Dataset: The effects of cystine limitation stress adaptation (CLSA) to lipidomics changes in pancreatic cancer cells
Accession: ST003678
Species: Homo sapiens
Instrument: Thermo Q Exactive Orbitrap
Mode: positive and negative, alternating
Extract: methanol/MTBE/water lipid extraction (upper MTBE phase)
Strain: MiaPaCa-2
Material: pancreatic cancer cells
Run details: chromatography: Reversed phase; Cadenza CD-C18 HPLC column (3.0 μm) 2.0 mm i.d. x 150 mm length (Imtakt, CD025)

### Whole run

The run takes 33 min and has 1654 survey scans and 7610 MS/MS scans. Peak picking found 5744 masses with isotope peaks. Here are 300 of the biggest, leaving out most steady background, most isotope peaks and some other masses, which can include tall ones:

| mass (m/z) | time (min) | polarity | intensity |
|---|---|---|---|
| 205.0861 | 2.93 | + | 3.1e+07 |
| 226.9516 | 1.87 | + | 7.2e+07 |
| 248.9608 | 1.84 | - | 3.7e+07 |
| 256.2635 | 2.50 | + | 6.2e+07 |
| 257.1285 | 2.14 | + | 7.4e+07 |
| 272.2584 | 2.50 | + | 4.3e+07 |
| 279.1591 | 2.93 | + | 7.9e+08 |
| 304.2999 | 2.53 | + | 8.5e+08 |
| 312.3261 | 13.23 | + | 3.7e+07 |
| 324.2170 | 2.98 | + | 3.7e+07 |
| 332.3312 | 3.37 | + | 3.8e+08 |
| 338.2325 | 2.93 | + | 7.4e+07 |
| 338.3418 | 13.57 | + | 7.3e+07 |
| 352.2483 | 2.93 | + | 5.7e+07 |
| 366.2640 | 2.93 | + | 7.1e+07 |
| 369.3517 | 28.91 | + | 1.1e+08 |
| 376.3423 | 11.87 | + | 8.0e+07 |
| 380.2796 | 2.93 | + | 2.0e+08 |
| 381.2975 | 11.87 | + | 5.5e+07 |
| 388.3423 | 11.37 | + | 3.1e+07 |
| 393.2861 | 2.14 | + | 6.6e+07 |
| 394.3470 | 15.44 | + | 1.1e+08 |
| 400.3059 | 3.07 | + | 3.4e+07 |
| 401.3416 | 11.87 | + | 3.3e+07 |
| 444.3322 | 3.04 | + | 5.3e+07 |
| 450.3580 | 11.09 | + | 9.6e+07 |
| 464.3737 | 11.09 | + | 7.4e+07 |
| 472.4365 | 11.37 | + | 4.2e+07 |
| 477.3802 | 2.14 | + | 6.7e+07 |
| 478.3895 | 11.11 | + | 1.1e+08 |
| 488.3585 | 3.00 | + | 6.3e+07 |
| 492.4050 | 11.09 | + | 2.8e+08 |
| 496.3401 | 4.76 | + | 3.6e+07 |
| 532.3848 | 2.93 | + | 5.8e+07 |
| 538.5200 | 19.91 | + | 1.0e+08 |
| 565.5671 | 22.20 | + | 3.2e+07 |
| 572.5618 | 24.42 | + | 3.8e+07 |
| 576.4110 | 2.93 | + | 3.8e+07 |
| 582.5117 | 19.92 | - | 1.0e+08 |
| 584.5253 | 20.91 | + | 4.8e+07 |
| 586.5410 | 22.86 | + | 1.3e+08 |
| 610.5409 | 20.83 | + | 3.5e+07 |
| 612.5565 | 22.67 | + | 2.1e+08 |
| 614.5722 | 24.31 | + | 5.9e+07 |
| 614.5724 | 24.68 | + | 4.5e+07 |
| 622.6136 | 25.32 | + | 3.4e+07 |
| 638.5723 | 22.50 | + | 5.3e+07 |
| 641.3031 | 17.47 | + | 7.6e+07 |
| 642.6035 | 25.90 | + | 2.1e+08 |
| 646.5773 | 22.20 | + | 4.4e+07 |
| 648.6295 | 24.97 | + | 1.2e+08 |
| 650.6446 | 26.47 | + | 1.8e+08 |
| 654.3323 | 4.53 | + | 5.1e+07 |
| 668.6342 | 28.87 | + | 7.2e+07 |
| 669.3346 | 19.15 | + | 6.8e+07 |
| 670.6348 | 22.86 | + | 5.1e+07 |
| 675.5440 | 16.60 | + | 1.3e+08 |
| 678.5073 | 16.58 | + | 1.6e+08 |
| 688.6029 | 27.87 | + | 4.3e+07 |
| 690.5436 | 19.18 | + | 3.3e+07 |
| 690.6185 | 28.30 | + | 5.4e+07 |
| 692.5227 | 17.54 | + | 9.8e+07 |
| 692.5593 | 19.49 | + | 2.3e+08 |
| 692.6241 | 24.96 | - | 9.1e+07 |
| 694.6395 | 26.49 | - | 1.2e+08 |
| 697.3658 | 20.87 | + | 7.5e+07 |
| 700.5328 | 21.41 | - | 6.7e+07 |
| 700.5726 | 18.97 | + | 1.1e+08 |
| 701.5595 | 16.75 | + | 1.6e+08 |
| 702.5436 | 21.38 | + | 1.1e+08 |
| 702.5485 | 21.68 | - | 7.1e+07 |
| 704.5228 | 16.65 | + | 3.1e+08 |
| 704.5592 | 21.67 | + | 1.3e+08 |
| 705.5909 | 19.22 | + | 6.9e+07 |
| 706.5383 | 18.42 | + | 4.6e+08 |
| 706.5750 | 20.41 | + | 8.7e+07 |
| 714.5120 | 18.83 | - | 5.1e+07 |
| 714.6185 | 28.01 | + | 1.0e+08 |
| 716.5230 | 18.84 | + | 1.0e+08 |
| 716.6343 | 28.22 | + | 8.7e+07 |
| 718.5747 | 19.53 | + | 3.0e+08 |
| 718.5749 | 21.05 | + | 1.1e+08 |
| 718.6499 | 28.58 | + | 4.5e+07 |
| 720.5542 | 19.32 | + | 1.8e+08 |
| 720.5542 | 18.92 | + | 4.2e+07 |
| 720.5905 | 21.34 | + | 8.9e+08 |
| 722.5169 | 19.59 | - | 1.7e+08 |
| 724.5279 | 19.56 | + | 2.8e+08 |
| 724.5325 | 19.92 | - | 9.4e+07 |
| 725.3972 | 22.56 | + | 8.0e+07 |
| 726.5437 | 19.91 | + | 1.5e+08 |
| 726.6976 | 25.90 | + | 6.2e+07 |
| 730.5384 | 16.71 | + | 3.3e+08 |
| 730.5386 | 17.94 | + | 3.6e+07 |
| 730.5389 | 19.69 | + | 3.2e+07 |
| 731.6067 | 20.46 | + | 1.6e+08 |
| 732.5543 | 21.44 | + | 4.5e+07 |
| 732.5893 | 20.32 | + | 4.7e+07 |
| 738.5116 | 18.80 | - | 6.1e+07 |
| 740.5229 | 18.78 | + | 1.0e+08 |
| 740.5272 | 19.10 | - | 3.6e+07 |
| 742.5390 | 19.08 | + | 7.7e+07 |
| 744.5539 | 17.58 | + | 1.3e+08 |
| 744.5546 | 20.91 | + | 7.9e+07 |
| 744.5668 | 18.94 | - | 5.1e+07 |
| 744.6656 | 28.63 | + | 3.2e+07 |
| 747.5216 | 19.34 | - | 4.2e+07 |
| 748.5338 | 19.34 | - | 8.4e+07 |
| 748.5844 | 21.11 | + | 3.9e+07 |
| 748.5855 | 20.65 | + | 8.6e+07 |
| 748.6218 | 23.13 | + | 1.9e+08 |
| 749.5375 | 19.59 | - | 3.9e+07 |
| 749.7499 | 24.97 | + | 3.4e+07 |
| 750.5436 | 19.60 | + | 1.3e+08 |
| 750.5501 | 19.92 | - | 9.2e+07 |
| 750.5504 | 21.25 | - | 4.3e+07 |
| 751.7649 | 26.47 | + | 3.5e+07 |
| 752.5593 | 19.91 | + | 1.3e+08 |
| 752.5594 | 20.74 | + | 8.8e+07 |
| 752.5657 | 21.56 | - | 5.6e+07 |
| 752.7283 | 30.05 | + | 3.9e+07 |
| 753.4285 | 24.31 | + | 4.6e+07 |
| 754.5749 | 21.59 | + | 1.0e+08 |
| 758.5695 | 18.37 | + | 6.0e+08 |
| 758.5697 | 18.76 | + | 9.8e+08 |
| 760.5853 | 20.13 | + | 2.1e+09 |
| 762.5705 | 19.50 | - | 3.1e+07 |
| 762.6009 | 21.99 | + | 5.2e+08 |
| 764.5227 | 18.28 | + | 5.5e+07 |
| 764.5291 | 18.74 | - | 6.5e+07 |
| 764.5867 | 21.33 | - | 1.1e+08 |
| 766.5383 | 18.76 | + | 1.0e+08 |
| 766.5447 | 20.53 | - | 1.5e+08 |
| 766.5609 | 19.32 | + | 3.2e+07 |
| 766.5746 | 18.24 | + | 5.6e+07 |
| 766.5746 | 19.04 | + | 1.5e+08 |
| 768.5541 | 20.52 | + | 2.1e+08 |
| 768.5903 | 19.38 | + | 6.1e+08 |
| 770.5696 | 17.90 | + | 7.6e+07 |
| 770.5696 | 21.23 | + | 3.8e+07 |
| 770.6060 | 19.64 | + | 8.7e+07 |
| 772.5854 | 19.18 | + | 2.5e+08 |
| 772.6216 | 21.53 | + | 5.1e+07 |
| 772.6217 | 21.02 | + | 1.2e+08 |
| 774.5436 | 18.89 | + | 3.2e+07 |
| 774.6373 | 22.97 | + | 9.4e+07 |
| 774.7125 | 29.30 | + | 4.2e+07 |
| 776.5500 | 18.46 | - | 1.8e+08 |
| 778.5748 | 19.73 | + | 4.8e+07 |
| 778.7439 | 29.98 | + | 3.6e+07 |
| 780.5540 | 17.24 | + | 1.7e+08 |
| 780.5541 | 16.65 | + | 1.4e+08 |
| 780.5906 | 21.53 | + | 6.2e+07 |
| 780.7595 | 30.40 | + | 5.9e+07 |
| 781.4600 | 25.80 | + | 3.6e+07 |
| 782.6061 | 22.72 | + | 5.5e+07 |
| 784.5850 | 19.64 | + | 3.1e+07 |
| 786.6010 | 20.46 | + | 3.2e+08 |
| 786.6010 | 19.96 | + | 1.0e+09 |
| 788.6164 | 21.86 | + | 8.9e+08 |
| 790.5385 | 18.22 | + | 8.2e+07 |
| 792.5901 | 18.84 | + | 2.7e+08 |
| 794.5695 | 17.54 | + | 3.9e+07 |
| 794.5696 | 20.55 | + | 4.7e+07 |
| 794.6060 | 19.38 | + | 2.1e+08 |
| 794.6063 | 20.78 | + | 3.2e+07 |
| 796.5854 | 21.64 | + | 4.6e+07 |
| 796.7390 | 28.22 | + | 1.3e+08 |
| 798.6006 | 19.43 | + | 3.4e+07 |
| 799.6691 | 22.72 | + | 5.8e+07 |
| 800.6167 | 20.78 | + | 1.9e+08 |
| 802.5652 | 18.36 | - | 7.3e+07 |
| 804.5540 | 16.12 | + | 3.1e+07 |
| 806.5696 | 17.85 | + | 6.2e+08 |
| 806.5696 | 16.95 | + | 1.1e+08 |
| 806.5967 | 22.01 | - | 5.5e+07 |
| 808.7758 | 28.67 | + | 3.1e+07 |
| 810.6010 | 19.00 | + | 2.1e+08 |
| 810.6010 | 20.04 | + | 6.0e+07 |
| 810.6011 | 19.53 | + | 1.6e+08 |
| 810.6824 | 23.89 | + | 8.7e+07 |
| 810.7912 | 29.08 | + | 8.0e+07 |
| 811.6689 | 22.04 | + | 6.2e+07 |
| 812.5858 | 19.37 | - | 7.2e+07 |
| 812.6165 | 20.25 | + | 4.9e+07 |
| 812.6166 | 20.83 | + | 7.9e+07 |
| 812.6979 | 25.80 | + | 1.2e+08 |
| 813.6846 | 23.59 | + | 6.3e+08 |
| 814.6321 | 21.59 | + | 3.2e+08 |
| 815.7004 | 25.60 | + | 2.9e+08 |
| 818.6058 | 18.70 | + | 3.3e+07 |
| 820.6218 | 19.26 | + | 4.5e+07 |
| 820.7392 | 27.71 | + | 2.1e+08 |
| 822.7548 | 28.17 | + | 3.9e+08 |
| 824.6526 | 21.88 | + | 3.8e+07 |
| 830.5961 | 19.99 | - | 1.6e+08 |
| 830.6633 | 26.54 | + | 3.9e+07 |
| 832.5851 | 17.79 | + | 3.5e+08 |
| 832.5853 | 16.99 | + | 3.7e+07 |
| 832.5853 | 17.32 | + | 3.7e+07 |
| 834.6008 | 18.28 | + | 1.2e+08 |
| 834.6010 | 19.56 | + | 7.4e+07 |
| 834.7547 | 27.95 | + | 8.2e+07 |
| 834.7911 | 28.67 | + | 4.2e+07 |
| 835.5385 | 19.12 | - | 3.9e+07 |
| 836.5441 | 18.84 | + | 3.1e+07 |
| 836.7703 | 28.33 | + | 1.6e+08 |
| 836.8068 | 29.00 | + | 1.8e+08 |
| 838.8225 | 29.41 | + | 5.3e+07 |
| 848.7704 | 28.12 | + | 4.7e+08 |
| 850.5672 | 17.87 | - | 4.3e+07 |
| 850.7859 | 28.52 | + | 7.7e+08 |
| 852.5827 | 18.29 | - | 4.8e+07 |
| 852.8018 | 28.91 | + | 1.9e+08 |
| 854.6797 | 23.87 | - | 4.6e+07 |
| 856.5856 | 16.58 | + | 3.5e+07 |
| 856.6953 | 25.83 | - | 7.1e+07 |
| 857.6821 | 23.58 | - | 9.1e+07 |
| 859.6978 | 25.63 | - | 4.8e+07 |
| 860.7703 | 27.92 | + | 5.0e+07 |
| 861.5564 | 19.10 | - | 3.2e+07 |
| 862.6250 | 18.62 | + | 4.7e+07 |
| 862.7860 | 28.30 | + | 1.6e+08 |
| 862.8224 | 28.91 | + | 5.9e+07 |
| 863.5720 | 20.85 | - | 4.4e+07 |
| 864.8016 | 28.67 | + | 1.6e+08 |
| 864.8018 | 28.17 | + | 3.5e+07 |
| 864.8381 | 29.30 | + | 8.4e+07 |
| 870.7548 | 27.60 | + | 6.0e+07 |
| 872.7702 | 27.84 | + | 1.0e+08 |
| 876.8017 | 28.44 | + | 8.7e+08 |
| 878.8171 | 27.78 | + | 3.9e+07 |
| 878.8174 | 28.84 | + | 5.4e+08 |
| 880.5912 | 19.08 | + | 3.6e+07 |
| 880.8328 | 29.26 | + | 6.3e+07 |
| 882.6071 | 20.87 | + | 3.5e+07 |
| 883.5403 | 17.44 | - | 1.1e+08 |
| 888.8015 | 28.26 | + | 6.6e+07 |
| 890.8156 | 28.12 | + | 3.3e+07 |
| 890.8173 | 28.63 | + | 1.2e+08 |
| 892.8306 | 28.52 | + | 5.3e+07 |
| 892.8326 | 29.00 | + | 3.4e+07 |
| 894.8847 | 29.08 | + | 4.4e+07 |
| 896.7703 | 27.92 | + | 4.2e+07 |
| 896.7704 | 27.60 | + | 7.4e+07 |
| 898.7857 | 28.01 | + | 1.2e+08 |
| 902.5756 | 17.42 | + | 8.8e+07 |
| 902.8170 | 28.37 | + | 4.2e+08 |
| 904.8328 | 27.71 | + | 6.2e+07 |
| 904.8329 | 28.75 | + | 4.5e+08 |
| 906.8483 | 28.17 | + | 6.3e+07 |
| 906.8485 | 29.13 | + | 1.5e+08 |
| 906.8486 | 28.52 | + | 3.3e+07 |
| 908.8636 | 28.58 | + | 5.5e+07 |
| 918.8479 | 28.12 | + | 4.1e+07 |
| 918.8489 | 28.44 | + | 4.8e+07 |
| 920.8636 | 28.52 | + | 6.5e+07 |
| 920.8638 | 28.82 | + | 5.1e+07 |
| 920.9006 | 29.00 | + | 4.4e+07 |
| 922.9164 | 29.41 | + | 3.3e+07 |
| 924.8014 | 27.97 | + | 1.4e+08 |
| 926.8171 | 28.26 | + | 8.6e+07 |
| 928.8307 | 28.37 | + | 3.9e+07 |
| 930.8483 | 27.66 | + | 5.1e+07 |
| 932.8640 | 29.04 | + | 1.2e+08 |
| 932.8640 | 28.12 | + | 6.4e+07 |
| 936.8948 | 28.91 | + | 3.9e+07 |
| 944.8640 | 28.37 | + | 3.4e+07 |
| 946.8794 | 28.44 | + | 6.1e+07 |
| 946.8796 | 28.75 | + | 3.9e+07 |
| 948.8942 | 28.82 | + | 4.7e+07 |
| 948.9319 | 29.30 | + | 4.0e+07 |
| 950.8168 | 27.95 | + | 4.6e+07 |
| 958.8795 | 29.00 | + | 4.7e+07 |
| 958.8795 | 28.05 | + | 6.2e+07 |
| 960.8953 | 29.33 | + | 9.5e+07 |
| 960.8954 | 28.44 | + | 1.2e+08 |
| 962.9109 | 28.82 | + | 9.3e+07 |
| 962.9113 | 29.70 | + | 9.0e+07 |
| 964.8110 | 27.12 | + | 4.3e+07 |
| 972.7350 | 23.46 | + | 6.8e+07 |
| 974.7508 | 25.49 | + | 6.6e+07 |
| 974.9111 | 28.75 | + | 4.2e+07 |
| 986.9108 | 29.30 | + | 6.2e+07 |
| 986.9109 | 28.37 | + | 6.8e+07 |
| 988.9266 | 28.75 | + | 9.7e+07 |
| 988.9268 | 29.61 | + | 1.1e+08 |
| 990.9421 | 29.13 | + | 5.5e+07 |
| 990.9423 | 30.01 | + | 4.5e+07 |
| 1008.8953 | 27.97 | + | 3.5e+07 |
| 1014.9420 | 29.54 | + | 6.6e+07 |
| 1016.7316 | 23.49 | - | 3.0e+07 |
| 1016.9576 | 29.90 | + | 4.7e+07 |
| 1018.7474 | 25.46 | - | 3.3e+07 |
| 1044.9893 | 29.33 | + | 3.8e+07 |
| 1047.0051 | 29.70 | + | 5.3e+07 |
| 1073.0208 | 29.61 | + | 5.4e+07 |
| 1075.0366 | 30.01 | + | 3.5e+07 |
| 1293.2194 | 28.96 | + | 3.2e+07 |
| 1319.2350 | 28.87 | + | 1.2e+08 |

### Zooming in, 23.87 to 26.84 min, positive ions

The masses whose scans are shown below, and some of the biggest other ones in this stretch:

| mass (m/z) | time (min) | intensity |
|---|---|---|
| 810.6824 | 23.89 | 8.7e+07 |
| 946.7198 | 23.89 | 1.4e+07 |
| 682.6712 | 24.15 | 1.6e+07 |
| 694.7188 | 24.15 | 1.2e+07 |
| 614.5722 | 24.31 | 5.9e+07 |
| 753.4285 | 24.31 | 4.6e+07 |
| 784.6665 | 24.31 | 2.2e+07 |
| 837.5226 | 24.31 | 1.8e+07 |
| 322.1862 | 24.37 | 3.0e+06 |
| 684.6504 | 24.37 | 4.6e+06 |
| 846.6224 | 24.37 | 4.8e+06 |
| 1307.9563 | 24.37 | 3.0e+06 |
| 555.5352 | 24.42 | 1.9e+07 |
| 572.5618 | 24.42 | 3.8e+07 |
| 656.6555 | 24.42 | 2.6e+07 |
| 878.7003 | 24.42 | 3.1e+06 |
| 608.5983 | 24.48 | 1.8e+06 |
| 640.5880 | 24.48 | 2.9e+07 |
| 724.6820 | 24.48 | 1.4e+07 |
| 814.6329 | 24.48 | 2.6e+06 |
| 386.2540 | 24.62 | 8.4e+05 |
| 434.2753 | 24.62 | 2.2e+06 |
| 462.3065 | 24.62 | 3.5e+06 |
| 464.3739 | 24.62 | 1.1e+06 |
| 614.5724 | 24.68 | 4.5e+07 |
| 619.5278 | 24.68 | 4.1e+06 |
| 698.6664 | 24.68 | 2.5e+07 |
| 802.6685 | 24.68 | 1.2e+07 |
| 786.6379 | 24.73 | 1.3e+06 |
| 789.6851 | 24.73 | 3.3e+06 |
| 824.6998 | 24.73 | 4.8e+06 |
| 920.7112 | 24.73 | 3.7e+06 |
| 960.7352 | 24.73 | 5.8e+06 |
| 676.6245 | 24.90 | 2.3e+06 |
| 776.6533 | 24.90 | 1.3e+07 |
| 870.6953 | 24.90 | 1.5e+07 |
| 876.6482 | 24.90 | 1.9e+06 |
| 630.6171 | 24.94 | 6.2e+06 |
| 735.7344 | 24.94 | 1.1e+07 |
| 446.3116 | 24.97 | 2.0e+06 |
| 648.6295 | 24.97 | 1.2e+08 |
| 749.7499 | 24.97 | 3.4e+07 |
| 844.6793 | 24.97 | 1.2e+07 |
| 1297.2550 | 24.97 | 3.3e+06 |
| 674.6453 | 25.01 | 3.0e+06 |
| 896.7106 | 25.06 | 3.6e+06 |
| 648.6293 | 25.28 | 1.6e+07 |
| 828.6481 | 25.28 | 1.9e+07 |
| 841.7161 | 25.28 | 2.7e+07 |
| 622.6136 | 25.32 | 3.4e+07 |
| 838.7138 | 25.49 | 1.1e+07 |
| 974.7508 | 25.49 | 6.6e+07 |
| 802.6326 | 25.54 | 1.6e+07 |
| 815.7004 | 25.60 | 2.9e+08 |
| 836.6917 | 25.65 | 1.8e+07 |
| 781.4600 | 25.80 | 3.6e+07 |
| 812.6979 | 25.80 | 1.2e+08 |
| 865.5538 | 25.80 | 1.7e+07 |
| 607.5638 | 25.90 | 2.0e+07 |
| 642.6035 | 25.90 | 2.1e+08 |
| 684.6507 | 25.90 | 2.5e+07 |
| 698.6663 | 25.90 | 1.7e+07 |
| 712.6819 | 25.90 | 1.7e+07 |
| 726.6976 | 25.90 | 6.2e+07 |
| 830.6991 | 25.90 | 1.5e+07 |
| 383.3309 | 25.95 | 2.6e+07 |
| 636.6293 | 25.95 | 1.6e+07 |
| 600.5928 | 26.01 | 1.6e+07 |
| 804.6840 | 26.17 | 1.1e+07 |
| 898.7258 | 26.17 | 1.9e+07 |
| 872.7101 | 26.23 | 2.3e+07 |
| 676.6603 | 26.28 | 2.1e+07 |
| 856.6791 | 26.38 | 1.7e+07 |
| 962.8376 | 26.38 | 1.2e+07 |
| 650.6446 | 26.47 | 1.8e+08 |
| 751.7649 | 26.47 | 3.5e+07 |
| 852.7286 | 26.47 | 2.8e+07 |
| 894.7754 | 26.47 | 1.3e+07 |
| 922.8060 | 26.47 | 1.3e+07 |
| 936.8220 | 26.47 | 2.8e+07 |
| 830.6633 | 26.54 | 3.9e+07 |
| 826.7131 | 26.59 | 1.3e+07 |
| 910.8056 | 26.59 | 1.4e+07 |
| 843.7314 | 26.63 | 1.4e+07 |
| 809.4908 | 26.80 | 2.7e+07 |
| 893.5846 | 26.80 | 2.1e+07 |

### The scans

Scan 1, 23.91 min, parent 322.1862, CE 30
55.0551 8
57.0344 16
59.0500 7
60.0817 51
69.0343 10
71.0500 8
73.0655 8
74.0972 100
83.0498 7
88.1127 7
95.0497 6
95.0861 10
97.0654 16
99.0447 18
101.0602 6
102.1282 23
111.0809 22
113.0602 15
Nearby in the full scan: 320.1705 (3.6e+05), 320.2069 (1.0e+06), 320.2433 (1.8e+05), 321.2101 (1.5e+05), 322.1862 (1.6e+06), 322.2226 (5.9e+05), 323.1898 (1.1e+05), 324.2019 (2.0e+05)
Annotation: Best ion formula, uncertain: C14H28NO7+.
Assigned peaks: 55.0551 C4H7+; 57.0344 C3H5O+; 59.0500 C3H7O+; 69.0343 C4H5O+; 71.0500 C4H7O+; 73.0655 C4H9O+; 83.0498 C5H7O+; 95.0497 C6H7O+; 95.0861 C7H11+; 97.0654 C6H9O+; 99.0447 C5H7O2+; 101.0602 C5H9O2+; 111.0809 C7H11O+; 113.0602 C6H9O2+

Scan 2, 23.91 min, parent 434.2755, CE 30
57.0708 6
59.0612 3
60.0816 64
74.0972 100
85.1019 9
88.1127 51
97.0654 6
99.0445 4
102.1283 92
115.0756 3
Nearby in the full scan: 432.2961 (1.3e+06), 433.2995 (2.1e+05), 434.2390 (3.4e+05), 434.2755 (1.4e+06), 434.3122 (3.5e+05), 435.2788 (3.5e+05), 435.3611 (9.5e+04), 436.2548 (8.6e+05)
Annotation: Fragments with one fitting formula: 102.1283 C6H16N+, 97.0654 C6H9O+, 88.1127 C5H14N+, 85.1019 C6H13+, 74.0972 C4H12N+. Formula: undetermined. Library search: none.

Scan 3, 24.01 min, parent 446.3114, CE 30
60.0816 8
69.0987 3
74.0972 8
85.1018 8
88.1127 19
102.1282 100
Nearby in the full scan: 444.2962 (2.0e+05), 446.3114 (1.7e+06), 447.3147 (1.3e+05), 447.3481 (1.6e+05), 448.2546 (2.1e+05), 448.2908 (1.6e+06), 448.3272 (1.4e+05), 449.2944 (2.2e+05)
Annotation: Candidate ion formulas, none certain: C23H44NO7+ 0.87. Under C23H44NO7+: peaks explained: 102.1282 C6H16N+, 88.1127 C5H14N+, 85.1018 C6H13+, 74.0972 C4H12N+, 60.0816 C3H10N+. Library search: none.

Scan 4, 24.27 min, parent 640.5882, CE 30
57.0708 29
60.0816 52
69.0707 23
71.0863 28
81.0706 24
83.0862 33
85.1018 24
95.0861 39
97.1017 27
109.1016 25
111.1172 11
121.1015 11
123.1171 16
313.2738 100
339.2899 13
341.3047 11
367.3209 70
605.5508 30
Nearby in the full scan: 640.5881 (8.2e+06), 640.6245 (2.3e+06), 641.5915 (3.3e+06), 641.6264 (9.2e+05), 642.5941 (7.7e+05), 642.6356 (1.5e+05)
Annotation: Ion formula C39H78NO5+; adduct and structure open. Likely class: Glycerolipids.
Assigned peaks: 57.0708 C4H9+; 69.0707 C5H9+; 71.0863 C5H11+; 81.0706 C6H9+; 83.0862 C6H11+; 85.1018 C6H13+; 95.0861 C7H11+; 97.1017 C7H13+; 109.1016 C8H13+; 111.1172 C8H15+; 121.1015 C9H13+; 123.1171 C9H15+; 313.2738 C19H37O3+; 339.2899 C21H39O3+; 341.3047 C21H41O3+; 367.3209 C23H43O3+; 605.5508 C39H73O4+ (H2O + NH3 lost)

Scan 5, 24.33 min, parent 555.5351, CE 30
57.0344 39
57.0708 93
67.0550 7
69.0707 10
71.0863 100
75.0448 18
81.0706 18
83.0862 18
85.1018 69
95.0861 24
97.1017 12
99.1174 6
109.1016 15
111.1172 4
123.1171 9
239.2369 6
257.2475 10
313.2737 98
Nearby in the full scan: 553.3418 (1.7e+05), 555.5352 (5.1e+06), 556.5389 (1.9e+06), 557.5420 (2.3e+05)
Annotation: Ion formula C35H71O4+; adduct and structure open.
Assigned peaks: 57.0344 C3H5O+; 57.0708 C4H9+; 67.0550 C5H7+; 69.0707 C5H9+; 71.0863 C5H11+; 75.0448 C3H7O2+; 81.0706 C6H9+; 83.0862 C6H11+; 85.1018 C6H13+; 95.0861 C7H11+; 97.1017 C7H13+; 99.1174 C7H15+; 109.1016 C8H13+; 123.1171 C9H15+; 239.2369 C16H31O+; 257.2475 C16H33O2+; 313.2737 C19H37O3+

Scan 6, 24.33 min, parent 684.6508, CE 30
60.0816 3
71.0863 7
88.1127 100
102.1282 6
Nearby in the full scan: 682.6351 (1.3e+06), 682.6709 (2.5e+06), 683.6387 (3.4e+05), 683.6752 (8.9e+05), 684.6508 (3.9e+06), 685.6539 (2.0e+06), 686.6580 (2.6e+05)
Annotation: Ion formula C42H86NO5+; adduct and structure open.
Assigned peaks: 71.0863 C5H11+

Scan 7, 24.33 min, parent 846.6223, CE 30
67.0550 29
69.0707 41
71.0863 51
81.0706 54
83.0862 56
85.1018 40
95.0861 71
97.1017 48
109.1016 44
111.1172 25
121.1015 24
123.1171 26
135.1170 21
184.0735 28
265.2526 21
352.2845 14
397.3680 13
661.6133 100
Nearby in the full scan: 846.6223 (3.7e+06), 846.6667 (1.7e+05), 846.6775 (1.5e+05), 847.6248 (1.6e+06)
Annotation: Level 3: PS 40:1 | C46H88NO10P | [M+H]+.
Assigned peaks: 67.0550 C5H7+; 69.0707 C5H9+; 71.0863 C5H11+; 81.0706 C6H9+; 83.0862 C6H11+; 85.1018 C6H13+; 95.0861 C7H11+; 97.1017 C7H13+; 109.1016 C8H13+; 111.1172 C8H15+; 121.1015 C9H13+; 123.1171 C9H15+; 135.1170 C10H15+; 265.2526 C18H33O+; 352.2845 C21H38NO3+; 397.3680 C25H49O3+; 661.6133 C43H81O4+ (C3H8NO6P lost)

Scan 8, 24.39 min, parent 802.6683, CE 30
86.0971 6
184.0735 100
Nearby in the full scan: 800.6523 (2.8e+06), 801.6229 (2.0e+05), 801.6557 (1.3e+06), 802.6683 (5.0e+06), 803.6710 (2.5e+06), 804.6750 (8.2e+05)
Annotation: [M+H]+ of PC O-38:1, C46H92NO7P (rule-based lipid annotation). Only the total of carbons and double bonds is known.
Assigned peaks: 86.0971 C5H12N+; 184.0735 C5H15NO4P+

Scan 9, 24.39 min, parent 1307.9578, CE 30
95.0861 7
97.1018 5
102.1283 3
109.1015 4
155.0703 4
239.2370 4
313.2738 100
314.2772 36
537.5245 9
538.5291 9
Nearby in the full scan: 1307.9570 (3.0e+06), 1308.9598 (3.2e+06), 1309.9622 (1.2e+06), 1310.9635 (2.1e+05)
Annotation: Fragments with one fitting formula: 97.1018 C7H13+, 95.0861 C7H11+. Formula: undetermined. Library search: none.

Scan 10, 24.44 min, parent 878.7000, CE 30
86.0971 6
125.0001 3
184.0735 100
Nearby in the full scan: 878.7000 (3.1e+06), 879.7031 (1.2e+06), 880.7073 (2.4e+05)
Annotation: Lipid PC O-44:5 (C52H96NO7P, [M+H]+); chains and positions are not fixed.
Assigned peaks: 86.0971 C5H12N+; 184.0735 C5H15NO4P+

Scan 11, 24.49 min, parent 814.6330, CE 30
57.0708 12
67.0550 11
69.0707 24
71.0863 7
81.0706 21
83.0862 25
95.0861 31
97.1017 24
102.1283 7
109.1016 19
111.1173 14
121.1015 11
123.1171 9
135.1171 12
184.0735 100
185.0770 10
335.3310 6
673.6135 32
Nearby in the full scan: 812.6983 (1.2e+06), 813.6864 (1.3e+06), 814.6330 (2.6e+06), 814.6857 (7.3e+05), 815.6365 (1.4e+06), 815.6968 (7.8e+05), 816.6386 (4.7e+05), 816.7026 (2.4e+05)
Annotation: Ion formula C46H89NO8P+; adduct and structure open.
Assigned peaks: 57.0708 C4H9+; 67.0550 C5H7+; 69.0707 C5H9+; 71.0863 C5H11+; 81.0706 C6H9+; 83.0862 C6H11+; 95.0861 C7H11+; 97.1017 C7H13+; 102.1283 C6H16N+; 109.1016 C8H13+; 111.1173 C8H15+; 121.1015 C9H13+; 123.1171 C9H15+; 135.1171 C10H15+; 184.0735 C5H15NO4P+; 335.3310 C23H43O+; 673.6135 C44H81O4+ (C2H8NO4P lost)

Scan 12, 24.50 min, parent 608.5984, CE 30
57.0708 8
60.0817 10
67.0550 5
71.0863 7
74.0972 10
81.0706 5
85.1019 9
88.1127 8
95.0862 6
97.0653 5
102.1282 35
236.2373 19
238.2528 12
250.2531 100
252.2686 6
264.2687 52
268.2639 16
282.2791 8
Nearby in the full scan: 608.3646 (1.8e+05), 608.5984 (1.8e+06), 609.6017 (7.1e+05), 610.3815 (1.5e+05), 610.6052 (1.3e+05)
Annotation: Level 3: Cer 39:1;O2 | C39H77NO3 | [M+H]+.
Assigned peaks: 57.0708 C4H9+; 67.0550 C5H7+; 71.0863 C5H11+; 74.0972 C4H12N+; 81.0706 C6H9+; 85.1019 C6H13+; 88.1127 C5H14N+; 95.0862 C7H11+; 97.0653 C6H9O+; 102.1282 C6H16N+; 236.2373 C16H30N+; 238.2528 C16H32N+; 250.2531 C17H32N+; 252.2686 C17H34N+; 264.2687 C18H34N+; 268.2639 C17H34NO+; 282.2791 C18H36NO+

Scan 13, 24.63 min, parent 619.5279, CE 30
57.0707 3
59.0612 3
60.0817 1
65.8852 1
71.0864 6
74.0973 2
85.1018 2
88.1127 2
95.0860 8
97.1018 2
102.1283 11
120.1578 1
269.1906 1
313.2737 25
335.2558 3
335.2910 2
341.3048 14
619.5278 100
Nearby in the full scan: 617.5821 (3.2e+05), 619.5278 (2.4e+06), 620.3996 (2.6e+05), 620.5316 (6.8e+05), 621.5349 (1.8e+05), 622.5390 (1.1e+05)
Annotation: Likely formula C37H72O5 ([M+Na]+, ion C37H72NaO5+). Likely class: Glycerolipids.
Assigned peaks: 57.0707 C4H9+; 71.0864 C5H11+; 85.1018 C6H13+; 95.0860 C7H11+; 97.1018 C7H13+; 313.2737 C19H37O3+; 335.2558 C19H36NaO3+; 335.2910 C20H40NaO2+; 341.3048 C21H41O3+; 619.5278 C37H72NaO5+ (precursor)

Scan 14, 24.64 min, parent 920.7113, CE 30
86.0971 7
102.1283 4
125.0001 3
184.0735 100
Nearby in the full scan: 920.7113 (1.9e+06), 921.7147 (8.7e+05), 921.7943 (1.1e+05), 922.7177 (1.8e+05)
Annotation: Likely formula C54H98NO8P ([M+H]+, ion C54H99NO8P+). Likely class: Glycerophospholipids.
Assigned peaks: 86.0971 C5H12N+; 184.0735 C5H15NO4P+

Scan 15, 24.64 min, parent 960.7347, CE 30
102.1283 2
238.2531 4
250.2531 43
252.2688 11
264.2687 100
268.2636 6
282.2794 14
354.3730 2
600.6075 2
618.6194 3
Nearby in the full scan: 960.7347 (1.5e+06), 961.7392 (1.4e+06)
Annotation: Likely formula C53H101NO13 ([M+H]+, ion C53H102NO13+).
Assigned peaks: 238.2531 C16H32N+; 250.2531 C17H32N+; 252.2688 C17H34N+; 264.2687 C18H34N+; 268.2636 C17H34NO+; 282.2794 C18H36NO+

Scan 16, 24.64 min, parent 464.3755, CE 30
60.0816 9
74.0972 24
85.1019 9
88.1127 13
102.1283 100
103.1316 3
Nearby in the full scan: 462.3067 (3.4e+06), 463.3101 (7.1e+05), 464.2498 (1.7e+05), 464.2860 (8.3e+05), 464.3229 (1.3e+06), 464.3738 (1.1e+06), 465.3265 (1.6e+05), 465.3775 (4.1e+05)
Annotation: Fragments with one fitting formula: 102.1283 C6H16N+, 88.1127 C5H14N+, 85.1019 C6H13+, 74.0972 C4H12N+. Candidate ion formulas, none certain: C28H50NO4+ 0.48. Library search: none. The spectrum may be mixed.

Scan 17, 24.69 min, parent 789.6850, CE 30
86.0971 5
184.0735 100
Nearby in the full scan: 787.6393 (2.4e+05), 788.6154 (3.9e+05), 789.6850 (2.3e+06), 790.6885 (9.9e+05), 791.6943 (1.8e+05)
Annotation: Likely formula C45H93N2O6P ([M+H]+, ion C45H94N2O6P+).
Assigned peaks: 86.0971 C5H12N+; 184.0735 C5H15NO4P+

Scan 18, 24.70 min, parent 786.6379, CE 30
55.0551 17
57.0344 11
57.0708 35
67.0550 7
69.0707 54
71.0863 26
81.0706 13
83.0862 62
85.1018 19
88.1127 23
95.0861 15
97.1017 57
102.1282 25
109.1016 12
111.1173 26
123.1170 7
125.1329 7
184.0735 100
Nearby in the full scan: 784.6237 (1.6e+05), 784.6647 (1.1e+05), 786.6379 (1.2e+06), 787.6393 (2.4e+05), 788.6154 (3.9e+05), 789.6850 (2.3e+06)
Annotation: Best ion formula, uncertain: C45H89NO7P+. Likely class: Glycerophospholipids.
Assigned peaks: 55.0551 C4H7+; 57.0344 C3H5O+; 57.0708 C4H9+; 67.0550 C5H7+; 69.0707 C5H9+; 71.0863 C5H11+; 81.0706 C6H9+; 83.0862 C6H11+; 85.1018 C6H13+; 88.1127 C5H14N+; 95.0861 C7H11+; 97.1017 C7H13+; 102.1282 C6H16N+; 109.1016 C8H13+; 111.1173 C8H15+; 123.1170 C9H15+; 125.1329 C9H17+; 184.0735 C5H15NO4P+

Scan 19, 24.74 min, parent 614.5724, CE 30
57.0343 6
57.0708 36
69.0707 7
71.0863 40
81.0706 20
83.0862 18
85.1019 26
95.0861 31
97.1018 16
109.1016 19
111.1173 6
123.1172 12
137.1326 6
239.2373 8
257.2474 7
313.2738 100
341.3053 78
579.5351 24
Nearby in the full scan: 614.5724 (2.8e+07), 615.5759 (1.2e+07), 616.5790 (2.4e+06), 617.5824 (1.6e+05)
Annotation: Elutes with scan 13, and together they fit one molecule, C37H72O5, as [M+Na]+ there and [M+NH4]+ here. DG 16:0_18:0, C37H72O5, [M+NH4]+; diacylglycerol by its class-specific fragments. The spectrum gives chain length, not branching or attachment site.
Assigned peaks: 57.0343 C3H5O+; 57.0708 C4H9+; 69.0707 C5H9+; 71.0863 C5H11+; 81.0706 C6H9+; 83.0862 C6H11+; 85.1019 C6H13+; 95.0861 C7H11+; 97.1018 C7H13+; 109.1016 C8H13+; 111.1173 C8H15+; 123.1172 C9H15+; 137.1326 C10H17+; 239.2373 C16H31O+; 257.2474 C16H33O2+; 313.2738 C19H37O3+; 341.3053 C21H41O3+; 579.5351 C37H71O4+ (H2O + NH3 lost)

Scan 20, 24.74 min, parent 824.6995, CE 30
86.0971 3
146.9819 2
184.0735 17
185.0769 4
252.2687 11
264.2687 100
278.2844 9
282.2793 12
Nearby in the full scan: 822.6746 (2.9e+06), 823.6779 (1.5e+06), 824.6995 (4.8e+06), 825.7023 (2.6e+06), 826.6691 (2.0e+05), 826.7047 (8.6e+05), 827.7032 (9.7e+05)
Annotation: Level 3: HexCer 18:1;O2/25:1 | C49H93NO8 | [M+H]+.
Assigned peaks: 252.2687 C17H34N+; 264.2687 C18H34N+; 278.2844 C19H36N+; 282.2793 C18H36NO+

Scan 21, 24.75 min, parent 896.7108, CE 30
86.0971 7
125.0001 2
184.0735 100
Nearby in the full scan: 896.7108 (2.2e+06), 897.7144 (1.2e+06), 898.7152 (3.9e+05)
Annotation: PC 44:3, C52H98NO8P, [M+H]+; phosphatidylcholine by its class-specific fragments.
Assigned peaks: 86.0971 C5H12N+; 184.0735 C5H15NO4P+

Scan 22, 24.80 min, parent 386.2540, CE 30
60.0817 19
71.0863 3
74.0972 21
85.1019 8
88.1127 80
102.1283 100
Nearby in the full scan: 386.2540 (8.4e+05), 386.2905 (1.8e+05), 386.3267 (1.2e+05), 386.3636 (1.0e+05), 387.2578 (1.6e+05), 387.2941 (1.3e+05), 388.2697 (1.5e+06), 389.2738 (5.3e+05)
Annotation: Best ion formula, uncertain: C20H36NO6+.
Assigned peaks: 60.0817 C3H10N+; 74.0972 C4H12N+; 85.1019 C6H13+; 88.1127 C5H14N+; 102.1283 C6H16N+

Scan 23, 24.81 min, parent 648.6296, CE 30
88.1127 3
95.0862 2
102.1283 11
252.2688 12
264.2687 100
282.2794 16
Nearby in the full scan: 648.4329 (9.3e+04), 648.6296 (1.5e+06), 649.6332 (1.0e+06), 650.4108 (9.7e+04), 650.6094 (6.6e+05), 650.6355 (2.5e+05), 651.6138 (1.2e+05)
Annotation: Cer 18:1;O2/24:1, C42H81NO3, [M+H]+; ceramide by its class-specific fragments. Double-bond positions are not determined.
Assigned peaks: 102.1283 C6H16N+; 252.2688 C17H34N+; 264.2687 C18H34N+; 282.2794 C18H36NO+

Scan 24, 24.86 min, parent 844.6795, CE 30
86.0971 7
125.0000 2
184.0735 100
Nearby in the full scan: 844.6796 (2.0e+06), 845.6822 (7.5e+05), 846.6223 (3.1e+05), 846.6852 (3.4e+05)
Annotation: Fragments are those of a phosphatidylcholine. Mass fits PC 40:1, C48H94NO8P, as [M+H]+. Only the total of carbons and double bonds is known.
Assigned peaks: 86.0971 C5H12N+; 184.0735 C5H15NO4P+

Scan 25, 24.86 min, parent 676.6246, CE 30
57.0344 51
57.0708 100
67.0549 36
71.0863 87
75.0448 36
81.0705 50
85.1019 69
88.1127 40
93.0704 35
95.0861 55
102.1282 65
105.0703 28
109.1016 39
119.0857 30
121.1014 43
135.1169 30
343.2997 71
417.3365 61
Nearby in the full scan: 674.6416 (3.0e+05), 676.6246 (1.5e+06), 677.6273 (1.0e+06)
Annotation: Ion formula C43H82NO4+; adduct and structure open. Likely class: Glycerolipids.
Assigned peaks: 57.0344 C3H5O+; 57.0708 C4H9+; 67.0549 C5H7+; 71.0863 C5H11+; 75.0448 C3H7O2+; 81.0705 C6H9+; 85.1019 C6H13+; 93.0704 C7H9+; 95.0861 C7H11+; 105.0703 C8H9+; 109.1016 C8H13+; 119.0857 C9H11+; 121.1014 C9H13+; 135.1169 C10H15+; 343.2997 C24H39O+

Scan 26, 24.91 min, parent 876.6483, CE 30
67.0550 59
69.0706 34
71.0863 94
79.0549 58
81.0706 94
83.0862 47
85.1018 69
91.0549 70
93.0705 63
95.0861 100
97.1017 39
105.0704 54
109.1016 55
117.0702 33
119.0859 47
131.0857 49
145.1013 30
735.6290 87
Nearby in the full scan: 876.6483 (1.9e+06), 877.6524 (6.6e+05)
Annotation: Ion formula C51H91NO8P+; adduct and structure open.
Assigned peaks: 67.0550 C5H7+; 69.0706 C5H9+; 71.0863 C5H11+; 79.0549 C6H7+; 81.0706 C6H9+; 83.0862 C6H11+; 85.1018 C6H13+; 91.0549 C7H7+; 93.0705 C7H9+; 95.0861 C7H11+; 97.1017 C7H13+; 105.0704 C8H9+; 109.1016 C8H13+; 117.0702 C9H9+; 119.0859 C9H11+; 131.0857 C10H11+; 145.1013 C11H13+; 735.6290 C49H83O4+ (C2H8NO4P lost)

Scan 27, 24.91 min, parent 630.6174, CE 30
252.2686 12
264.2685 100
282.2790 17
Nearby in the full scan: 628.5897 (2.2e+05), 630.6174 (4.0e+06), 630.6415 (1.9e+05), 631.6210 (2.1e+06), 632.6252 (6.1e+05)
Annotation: Fragments are those of a ceramide. Mass fits Cer 18:1;O2/24:1, C42H81NO3, as [M+H-H2O]+. Double-bond positions are not determined.
Assigned peaks: 252.2686 C17H34N+; 264.2685 C18H34N+; 282.2790 C18H36NO+

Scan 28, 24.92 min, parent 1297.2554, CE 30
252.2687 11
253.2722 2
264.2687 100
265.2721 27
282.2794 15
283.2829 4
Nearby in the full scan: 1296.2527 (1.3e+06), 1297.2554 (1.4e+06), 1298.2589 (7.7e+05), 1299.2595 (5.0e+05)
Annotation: Best ion formula, uncertain: C84H163N2O6+. The selected precursor is its M+1 isotope peak.

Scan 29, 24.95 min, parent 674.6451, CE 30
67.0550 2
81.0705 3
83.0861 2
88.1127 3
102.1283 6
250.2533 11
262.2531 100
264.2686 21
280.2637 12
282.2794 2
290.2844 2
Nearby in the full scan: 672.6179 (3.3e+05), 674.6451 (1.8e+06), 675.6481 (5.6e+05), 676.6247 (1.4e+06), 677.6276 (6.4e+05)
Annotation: Ion formula C44H84NO3+; adduct and structure open.
Assigned peaks: 102.1283 C6H16N+; 250.2533 C17H32N+; 262.2531 C18H32N+; 264.2686 C18H34N+; 280.2637 C18H34NO+

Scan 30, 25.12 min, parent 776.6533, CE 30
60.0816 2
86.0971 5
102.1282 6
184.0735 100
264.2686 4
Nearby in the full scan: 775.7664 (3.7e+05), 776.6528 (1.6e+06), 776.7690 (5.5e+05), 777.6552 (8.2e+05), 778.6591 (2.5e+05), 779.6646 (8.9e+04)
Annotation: Lipid: PC O-36:0 (C44H90NO7P, [M+H]+).
Assigned peaks: 86.0971 C5H12N+; 102.1282 C6H16N+; 184.0735 C5H15NO4P+

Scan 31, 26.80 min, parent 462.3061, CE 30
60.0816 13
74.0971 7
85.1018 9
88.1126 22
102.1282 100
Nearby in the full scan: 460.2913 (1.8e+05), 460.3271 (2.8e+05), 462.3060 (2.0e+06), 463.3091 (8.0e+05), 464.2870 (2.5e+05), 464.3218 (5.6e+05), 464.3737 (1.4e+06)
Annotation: Fragments with one fitting formula: 102.1282 C6H16N+, 88.1126 C5H14N+, 85.1018 C6H13+, 74.0971 C4H12N+, 60.0816 C3H10N+. Candidate ion formulas, none certain: C23H44NO8+ 0.84. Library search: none.

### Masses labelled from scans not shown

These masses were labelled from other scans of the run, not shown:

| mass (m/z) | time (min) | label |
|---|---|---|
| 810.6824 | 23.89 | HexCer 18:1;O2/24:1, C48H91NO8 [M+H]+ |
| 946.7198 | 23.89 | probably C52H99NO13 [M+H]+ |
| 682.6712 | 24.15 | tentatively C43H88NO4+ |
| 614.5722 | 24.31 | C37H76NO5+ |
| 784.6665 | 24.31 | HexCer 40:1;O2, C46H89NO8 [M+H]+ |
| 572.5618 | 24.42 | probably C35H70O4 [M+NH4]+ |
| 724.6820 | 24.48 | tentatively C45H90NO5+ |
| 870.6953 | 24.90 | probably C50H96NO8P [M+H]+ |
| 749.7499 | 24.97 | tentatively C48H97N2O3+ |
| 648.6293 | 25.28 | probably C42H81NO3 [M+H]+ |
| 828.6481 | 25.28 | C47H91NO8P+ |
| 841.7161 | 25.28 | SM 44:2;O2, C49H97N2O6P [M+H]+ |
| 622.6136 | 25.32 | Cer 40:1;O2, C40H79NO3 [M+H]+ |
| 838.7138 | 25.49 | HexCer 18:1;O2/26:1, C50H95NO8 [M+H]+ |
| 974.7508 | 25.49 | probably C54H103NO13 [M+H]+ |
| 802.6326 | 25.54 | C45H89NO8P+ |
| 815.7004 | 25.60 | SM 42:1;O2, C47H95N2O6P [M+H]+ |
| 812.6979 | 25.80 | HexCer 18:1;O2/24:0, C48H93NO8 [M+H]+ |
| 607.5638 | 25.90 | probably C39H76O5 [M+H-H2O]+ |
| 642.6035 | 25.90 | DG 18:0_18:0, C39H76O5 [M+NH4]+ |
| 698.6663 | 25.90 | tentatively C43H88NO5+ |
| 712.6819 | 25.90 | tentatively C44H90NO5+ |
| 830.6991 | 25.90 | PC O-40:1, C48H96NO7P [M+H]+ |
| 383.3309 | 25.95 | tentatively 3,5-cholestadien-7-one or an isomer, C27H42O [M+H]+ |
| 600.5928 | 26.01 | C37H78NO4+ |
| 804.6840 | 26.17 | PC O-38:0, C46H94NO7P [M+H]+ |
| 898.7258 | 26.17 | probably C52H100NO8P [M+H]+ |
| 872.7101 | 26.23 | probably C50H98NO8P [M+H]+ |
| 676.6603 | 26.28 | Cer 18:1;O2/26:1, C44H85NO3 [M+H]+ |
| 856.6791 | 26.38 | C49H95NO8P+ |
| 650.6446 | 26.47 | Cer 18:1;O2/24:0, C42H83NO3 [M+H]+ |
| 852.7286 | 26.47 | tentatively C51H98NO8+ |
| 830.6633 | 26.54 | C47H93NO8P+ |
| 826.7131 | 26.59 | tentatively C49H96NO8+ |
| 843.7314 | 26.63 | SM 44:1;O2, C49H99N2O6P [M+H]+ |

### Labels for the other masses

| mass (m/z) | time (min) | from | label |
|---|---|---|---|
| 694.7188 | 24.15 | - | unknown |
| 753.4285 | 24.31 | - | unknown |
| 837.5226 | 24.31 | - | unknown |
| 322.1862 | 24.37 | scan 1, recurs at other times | tentatively C14H28NO7+ (perhaps background, or a peak's tail) |
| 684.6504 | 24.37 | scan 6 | C42H86NO5+ |
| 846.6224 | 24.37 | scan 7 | PS 40:1, C46H88NO10P [M+H]+ |
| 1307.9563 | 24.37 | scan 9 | unknown |
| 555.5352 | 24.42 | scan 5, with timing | probably [M+H]+ of the molecule that gives 572.5618 (C35H70O4) |
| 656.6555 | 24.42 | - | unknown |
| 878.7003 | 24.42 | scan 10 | PC O-44:5, C52H96NO7P [M+H]+ |
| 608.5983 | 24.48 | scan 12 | Cer 39:1;O2, C39H77NO3 [M+H]+ |
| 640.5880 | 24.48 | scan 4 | C39H78NO5+ |
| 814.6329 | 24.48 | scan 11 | C46H89NO8P+ |
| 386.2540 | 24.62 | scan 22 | tentatively C20H36NO6+ |
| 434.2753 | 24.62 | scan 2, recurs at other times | unknown (perhaps background, or a peak's tail) |
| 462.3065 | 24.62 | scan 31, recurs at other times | unknown (perhaps background, or a peak's tail) |
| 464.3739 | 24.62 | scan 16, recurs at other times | unknown (perhaps background, or a peak's tail) |
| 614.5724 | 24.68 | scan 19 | DG 16:0_18:0, C37H72O5 [M+NH4]+ |
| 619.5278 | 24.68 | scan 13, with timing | probably [M+Na]+ of the molecule that gives 614.5724 (DG 16:0_18:0) |
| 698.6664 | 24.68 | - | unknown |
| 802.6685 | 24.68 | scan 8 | PC O-38:1, C46H92NO7P [M+H]+ |
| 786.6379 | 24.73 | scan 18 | tentatively C45H89NO7P+ |
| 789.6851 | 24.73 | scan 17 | probably C45H93N2O6P [M+H]+ |
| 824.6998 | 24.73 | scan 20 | HexCer 18:1;O2/25:1, C49H93NO8 [M+H]+ |
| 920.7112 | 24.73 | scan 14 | probably C54H98NO8P [M+H]+ |
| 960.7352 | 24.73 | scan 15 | probably C53H101NO13 [M+H]+ |
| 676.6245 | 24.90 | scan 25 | C43H82NO4+ |
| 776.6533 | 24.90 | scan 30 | PC O-36:0, C44H90NO7P [M+H]+ |
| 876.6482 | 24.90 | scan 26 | C51H91NO8P+ |
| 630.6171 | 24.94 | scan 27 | Cer 18:1;O2/24:1, C42H81NO3 [M+H-H2O]+ |
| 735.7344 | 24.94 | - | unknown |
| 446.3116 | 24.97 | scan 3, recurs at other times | unknown (perhaps background, or a peak's tail) |
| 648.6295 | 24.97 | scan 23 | Cer 18:1;O2/24:1, C42H81NO3 [M+H]+ |
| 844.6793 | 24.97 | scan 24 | PC 40:1, C48H94NO8P [M+H]+ |
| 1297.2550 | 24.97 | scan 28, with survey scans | probably an isotope peak of 1296.2520 |
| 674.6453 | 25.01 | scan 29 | C44H84NO3+ |
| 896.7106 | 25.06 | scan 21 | PC 44:3, C52H98NO8P [M+H]+ |
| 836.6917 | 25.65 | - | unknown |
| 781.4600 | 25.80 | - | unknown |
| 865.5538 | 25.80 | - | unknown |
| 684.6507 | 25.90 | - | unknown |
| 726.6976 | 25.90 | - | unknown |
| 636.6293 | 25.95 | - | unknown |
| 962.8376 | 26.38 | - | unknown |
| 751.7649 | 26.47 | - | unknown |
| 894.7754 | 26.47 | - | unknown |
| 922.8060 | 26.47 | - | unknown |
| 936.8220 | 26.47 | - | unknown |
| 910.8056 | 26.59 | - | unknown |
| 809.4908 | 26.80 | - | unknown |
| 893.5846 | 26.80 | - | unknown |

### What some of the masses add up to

- At 24.42 min, 2 masses probably come from one molecule, C35H70O4: 572.5618 [M+NH4]+ and 555.5352 [M+H]+.
- At 24.68 min, 2 masses probably come from one molecule, DG 16:0_18:0 (C37H72O5): 614.5724 [M+NH4]+ and 619.5278 [M+Na]+.